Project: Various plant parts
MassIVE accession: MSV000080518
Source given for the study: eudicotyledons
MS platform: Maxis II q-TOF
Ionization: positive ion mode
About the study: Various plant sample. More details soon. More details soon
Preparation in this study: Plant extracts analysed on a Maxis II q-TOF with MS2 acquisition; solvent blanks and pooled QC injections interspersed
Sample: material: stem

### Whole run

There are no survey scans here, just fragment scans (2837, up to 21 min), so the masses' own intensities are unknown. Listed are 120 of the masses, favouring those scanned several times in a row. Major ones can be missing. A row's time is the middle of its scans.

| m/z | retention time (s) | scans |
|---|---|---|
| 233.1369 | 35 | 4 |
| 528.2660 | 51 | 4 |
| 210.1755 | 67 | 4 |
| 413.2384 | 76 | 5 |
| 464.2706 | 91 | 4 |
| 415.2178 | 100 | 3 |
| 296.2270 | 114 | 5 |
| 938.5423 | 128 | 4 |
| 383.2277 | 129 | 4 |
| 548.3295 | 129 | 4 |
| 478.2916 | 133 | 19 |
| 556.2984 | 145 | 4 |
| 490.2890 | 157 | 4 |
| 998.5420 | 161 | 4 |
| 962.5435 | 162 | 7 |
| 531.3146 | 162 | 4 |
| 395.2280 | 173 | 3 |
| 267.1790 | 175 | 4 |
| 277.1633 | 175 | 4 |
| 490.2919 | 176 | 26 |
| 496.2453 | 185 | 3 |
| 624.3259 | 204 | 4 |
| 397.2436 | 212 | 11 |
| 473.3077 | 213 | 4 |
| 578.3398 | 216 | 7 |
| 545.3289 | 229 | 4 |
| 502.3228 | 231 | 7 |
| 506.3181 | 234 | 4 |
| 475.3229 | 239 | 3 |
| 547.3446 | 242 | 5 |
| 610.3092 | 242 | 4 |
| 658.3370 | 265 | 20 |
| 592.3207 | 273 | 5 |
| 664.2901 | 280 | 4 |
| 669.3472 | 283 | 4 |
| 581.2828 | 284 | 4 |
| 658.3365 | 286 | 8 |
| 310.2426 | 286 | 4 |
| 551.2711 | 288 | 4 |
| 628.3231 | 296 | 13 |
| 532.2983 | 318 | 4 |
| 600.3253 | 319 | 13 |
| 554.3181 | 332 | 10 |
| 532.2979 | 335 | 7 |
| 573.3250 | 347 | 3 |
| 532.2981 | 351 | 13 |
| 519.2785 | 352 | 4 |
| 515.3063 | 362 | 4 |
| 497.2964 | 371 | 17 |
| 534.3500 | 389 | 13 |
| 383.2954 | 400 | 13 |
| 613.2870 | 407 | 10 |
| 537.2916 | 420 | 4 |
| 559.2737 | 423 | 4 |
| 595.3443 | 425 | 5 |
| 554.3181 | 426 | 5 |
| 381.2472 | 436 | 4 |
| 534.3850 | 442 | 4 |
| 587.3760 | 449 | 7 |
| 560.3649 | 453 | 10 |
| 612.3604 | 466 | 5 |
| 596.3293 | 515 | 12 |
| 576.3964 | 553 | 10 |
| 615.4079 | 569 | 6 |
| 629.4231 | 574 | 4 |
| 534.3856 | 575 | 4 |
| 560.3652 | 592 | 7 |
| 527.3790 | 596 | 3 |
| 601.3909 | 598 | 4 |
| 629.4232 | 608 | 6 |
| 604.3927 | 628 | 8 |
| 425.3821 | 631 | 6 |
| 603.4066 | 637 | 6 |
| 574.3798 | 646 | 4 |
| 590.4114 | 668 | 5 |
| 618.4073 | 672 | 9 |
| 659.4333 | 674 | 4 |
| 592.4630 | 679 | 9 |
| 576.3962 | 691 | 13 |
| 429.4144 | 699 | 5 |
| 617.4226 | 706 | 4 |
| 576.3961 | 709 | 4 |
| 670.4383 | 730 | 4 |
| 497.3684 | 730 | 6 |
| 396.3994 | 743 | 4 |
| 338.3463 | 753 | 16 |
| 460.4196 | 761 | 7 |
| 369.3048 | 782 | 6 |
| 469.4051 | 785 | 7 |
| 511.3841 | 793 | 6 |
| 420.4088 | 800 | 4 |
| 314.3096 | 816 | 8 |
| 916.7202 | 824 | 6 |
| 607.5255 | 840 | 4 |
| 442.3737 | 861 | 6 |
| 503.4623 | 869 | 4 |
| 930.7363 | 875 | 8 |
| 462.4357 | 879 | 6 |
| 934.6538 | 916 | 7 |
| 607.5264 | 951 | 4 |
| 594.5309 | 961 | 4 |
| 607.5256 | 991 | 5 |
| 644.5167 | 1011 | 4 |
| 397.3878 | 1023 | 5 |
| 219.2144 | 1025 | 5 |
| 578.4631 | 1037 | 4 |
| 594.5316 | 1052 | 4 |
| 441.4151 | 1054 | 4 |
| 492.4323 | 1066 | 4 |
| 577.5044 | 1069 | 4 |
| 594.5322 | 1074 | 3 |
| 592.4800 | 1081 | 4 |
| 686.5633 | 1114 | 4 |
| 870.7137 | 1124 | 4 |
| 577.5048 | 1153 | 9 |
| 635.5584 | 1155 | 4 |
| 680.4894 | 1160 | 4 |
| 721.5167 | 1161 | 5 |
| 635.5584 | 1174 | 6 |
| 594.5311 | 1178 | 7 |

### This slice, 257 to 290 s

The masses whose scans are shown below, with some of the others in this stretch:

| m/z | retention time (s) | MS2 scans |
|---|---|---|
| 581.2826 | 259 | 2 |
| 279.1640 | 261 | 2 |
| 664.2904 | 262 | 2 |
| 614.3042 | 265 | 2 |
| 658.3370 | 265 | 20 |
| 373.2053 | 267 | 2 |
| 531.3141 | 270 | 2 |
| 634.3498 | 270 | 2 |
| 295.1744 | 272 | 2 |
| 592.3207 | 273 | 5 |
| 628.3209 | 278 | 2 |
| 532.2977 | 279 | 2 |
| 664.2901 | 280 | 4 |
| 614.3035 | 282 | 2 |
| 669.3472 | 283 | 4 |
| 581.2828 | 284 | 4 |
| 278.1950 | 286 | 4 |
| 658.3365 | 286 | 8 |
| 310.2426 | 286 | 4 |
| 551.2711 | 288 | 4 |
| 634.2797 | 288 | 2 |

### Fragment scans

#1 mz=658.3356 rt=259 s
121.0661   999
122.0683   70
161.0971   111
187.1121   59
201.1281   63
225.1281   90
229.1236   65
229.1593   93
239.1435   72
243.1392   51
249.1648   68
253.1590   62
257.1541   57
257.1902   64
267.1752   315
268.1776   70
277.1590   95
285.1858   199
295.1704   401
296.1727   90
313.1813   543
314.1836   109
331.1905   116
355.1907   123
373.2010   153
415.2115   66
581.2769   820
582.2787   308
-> Tentative formulas, best first: C39H48NO8+ 0.17.

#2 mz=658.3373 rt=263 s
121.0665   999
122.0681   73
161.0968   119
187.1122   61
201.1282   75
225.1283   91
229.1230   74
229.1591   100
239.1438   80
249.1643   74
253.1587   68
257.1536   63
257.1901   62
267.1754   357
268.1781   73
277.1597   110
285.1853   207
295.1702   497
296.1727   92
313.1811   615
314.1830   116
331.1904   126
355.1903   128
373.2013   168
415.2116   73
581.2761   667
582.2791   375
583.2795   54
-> Tentative formulas, best first: C39H48NO8+ 0.13.

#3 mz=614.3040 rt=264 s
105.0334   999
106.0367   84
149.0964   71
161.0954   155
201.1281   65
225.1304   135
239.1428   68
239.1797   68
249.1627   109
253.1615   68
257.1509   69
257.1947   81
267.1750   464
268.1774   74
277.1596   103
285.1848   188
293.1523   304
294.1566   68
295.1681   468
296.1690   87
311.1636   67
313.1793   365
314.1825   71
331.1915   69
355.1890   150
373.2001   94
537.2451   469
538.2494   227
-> Ion C33H44NO10+, likely [M+NH4]+ of C33H40O10; structure open. Confidence 0.89.
Peak formulas, by exact mass:
105.0334 C7H5O+
149.0964 C10H13O+
161.0954 C11H13O+
201.1281 C14H17O+
225.1304 C9H21O6+
239.1428 C17H19O+
239.1797 C18H23+
249.1627 C19H21+
253.1615 C11H25O6+
257.1509 C17H21O2+
267.1750 C19H23O+
277.1596 C20H21O+
285.1848 C19H25O2+
293.1523 C20H21O2+
311.1636 C20H23O3+
313.1793 C20H25O3+
331.1915 C20H27O4+
355.1890 C22H27O4+
373.2001 C22H29O5+
537.2451 C31H37O8+ loss of C2H7NO2

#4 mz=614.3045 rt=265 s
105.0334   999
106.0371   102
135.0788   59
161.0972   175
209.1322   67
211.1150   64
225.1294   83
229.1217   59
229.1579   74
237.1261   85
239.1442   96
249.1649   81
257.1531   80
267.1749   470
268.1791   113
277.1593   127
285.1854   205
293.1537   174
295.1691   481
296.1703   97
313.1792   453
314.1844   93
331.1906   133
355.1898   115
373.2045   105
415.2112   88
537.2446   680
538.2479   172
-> Ion C33H44NO10+, likely [M+NH4]+ of C33H40O10; structure open. Confidence 0.90.
Peak formulas, by exact mass:
105.0334 C7H5O+
135.0788 C9H11O+
161.0972 C11H13O+
209.1322 C16H17+
211.1150 C8H19O6+
225.1294 C16H17O+
229.1217 C15H17O2+
229.1579 C16H21O+
237.1261 C17H17O+
239.1442 C17H19O+
249.1649 C19H21+
257.1531 C17H21O2+
267.1749 C19H23O+
277.1593 C20H21O+
285.1854 C19H25O2+
293.1537 C20H21O2+
313.1792 C20H25O3+
331.1906 C20H27O4+
355.1898 C22H27O4+
415.2112 C24H31O6+
537.2446 C31H37O8+ loss of C2H7NO2

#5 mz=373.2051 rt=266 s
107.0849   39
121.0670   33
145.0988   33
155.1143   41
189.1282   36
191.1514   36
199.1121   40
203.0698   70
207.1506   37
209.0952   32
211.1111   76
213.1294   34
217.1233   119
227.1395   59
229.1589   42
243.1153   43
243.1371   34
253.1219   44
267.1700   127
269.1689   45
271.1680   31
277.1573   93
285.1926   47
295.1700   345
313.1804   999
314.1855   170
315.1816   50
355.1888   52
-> Best ion formula, uncertain: C22H29O5+. Confidence 0.80.
Peak formulas, by exact mass:
203.0698 C12H11O3+
211.1111 C15H15O+
217.1233 C14H17O2+
229.1589 C16H21O+
243.1153 C19H15+
253.1219 C17H17O2+
277.1573 C20H21O+
313.1804 C20H25O3+ loss of C2H4O2
355.1888 C22H27O4+ loss of H2O

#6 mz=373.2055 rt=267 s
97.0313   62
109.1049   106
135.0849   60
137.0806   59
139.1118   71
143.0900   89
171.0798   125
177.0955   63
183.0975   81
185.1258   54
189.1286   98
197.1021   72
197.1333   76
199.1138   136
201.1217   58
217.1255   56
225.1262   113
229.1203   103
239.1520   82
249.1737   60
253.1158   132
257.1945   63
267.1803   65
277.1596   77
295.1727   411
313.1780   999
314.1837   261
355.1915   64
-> Composition C22H29O5+; not identified further. A better scan would help confirm this. Confidence 0.95.
Peak formulas, by exact mass:
137.0806 C5H13O4+
139.1118 C9H15O+
171.0798 C12H11O+
189.1286 C13H17O+
197.1333 C15H17+
225.1262 C16H17O+
229.1203 C15H17O2+
277.1596 C20H21O+
313.1780 C20H25O3+ loss of C2H4O2
355.1915 C22H27O4+ loss of H2O

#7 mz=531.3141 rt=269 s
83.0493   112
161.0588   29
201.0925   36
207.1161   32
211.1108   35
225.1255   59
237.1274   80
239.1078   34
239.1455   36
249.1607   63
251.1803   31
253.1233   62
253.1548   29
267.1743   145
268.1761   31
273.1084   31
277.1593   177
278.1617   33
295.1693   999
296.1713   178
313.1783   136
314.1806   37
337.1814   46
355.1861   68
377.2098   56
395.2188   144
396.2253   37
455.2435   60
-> Tentative formulas, best first: C26H47N2O7S+ 0.08.

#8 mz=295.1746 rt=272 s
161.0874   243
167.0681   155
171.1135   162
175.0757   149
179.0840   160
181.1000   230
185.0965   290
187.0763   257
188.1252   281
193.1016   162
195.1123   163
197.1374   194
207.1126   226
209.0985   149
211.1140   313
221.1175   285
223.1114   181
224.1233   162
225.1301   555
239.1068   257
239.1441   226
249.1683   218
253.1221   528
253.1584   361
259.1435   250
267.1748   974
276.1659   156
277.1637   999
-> Neutral losses: H2O to 277.1637, CH2O2 to 249.1683.

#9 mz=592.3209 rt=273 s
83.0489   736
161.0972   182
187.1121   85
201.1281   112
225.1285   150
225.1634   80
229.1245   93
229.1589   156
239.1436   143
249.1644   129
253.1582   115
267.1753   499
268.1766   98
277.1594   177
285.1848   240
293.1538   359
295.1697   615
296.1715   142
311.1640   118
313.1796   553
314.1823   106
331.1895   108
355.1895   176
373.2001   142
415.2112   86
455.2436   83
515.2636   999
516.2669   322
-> Tentative formulas, best first: C28H51NO10P+ 0.09.

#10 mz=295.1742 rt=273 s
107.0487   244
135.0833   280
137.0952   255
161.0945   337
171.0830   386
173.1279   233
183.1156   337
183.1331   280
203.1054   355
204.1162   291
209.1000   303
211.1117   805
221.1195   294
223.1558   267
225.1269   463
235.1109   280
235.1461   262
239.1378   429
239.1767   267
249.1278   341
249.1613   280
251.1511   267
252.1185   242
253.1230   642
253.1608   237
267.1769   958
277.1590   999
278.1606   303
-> Neutral losses: CO to 267.1769, C2H2O to 253.1608.

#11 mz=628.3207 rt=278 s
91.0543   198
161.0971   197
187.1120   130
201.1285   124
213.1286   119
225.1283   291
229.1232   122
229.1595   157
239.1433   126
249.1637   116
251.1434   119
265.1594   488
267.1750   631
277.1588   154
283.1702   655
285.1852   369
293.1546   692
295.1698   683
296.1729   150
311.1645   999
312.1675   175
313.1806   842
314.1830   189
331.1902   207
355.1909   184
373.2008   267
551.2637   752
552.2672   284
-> Tentative formulas, best first: C31H51NO10P+ 0.09.

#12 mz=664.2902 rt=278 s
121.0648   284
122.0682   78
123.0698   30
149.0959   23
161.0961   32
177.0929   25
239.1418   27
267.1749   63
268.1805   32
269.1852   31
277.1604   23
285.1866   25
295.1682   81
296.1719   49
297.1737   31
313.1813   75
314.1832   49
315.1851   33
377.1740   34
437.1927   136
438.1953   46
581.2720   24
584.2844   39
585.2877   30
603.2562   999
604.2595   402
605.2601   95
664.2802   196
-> Best ion formula, uncertain: C33H46NO13+. A better scan would help confirm this. Much of the strong signal is not assigned to this ion.

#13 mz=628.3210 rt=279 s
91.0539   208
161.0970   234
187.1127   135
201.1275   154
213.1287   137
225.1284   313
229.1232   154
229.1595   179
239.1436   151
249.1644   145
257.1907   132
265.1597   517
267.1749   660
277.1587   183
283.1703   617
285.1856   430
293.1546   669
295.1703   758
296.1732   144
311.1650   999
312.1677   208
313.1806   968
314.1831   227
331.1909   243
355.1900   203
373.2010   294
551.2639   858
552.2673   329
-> Tentative formulas, best first: C31H51NO10P+ 0.16.

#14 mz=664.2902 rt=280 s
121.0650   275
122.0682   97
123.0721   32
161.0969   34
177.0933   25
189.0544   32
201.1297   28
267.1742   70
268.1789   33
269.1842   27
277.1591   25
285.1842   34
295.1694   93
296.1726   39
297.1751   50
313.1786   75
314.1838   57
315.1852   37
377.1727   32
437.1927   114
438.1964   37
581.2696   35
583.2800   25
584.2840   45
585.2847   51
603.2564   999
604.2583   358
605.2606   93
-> Best ion formula, uncertain: C33H46NO13+. A better scan would help confirm this. Much of the strong signal is not assigned to this ion.

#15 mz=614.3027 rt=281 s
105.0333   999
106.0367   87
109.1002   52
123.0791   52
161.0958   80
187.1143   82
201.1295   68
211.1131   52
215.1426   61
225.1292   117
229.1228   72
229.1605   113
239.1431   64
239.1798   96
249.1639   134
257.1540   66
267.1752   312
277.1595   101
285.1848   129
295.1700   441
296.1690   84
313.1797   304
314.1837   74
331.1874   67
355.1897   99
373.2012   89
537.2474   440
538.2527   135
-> Ion C33H44NO10+, likely [M+NH4]+ of C33H40O10; structure open. Confidence 0.90.
Peak formulas, by exact mass:
105.0333 C7H5O+
109.1002 C8H13+
123.0791 C8H11O+
161.0958 C11H13O+
211.1131 C15H15O+
215.1426 C15H19O+
225.1292 C16H17O+
229.1228 C15H17O2+
229.1605 C16H21O+
239.1431 C17H19O+
239.1798 C18H23+
249.1639 C19H21+
257.1540 C17H21O2+
267.1752 C19H23O+
277.1595 C20H21O+
285.1848 C19H25O2+
296.1690 C12H26NO7+
313.1797 C20H25O3+
331.1874 C20H27O4+
355.1897 C22H27O4+
373.2012 C22H29O5+
537.2474 C31H37O8+ loss of C2H7NO2

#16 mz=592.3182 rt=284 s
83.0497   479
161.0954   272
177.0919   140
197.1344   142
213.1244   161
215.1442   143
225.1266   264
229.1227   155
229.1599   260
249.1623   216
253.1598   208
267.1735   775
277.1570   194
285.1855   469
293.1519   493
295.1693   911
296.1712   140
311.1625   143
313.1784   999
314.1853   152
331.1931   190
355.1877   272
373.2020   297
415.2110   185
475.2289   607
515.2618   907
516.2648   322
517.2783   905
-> Ion C31H46NO10+, likely [M+NH4]+ of C31H42O10; structure open. A better scan would help confirm this. Confidence 0.89.
Peak formulas, by exact mass:
83.0497 C5H7O+
161.0954 C11H13O+
177.0919 C11H13O2+
197.1344 C15H17+
213.1244 C15H17O+
215.1442 C15H19O+
225.1266 C16H17O+
229.1227 C15H17O2+
229.1599 C16H21O+
249.1623 C19H21+
253.1598 C18H21O+
267.1735 C19H23O+
277.1570 C20H21O+
285.1855 C19H25O2+
293.1519 C20H21O2+
311.1625 C20H23O3+
313.1784 C20H25O3+
331.1931 C20H27O4+
355.1877 C22H27O4+
415.2110 C24H31O6+
475.2289 C26H35O8+
515.2618 C29H39O8+ loss of C2H7NO2
517.2783 C29H41O8+ loss of C2H5NO2

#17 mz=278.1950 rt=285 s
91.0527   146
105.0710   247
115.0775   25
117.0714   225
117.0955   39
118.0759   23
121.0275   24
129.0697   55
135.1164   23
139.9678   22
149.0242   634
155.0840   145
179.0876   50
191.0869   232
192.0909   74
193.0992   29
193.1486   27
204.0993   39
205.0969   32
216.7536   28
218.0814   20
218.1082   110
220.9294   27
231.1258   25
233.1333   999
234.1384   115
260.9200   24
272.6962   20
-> Tentative formulas, best first: C17H28NS+ 0.17.

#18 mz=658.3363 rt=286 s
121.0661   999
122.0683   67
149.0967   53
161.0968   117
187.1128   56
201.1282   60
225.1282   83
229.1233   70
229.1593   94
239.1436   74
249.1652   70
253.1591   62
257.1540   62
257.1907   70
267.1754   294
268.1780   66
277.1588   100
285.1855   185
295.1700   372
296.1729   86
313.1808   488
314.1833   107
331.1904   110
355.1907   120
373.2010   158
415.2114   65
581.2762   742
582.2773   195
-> Tentative formulas, best first: C39H48NO8+ 0.13.

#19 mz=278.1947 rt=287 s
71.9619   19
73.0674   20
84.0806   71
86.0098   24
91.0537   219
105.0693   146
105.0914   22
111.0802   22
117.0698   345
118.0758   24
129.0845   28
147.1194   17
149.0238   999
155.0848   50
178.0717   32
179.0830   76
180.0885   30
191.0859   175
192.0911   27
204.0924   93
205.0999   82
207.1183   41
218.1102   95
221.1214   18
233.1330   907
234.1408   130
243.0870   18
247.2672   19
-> Tentative formulas, best first: C17H28NS+ 0.21. Low-mass fragments fit 84.0806 C5H10N+.

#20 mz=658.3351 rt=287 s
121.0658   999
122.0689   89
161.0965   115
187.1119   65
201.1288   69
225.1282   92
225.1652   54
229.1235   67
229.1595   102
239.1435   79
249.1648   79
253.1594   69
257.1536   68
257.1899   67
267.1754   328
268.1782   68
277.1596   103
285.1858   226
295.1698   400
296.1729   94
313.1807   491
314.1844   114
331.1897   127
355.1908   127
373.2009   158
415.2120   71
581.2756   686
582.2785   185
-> Tentative formulas, best first: C39H48NO8+ 0.11.

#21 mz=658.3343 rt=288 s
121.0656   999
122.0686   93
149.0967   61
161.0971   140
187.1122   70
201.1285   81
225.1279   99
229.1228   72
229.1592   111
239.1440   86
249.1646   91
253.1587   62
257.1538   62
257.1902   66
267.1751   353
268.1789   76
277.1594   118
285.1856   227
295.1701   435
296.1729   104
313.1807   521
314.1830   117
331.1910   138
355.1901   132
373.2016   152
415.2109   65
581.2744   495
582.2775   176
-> Tentative formulas, best first: C39H48NO8+ 0.09.

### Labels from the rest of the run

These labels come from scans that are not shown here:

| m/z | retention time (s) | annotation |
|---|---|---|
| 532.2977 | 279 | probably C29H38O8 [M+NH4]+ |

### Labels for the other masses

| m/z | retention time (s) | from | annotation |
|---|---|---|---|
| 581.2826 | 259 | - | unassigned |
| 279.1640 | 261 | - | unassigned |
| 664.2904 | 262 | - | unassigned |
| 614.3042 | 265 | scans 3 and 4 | probably C33H40O10 [M+NH4]+ |
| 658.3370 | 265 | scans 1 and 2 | unassigned |
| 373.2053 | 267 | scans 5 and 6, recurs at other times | tentatively C22H29O5+ (perhaps background, or a peak's tail) |
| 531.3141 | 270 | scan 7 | unassigned |
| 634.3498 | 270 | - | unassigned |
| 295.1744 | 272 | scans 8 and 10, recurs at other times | unassigned (perhaps background, or a peak's tail) |
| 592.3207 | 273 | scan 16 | probably C31H42O10 [M+NH4]+ |
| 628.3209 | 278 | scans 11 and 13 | unassigned |
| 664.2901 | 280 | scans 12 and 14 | tentatively C33H46NO13+ (the spectrum may be mixed) |
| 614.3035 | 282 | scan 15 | probably C33H40O10 [M+NH4]+ |
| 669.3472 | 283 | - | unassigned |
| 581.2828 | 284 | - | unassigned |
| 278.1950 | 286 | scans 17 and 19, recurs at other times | unassigned (perhaps background, or a peak's tail) |
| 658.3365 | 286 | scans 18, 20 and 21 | unassigned |
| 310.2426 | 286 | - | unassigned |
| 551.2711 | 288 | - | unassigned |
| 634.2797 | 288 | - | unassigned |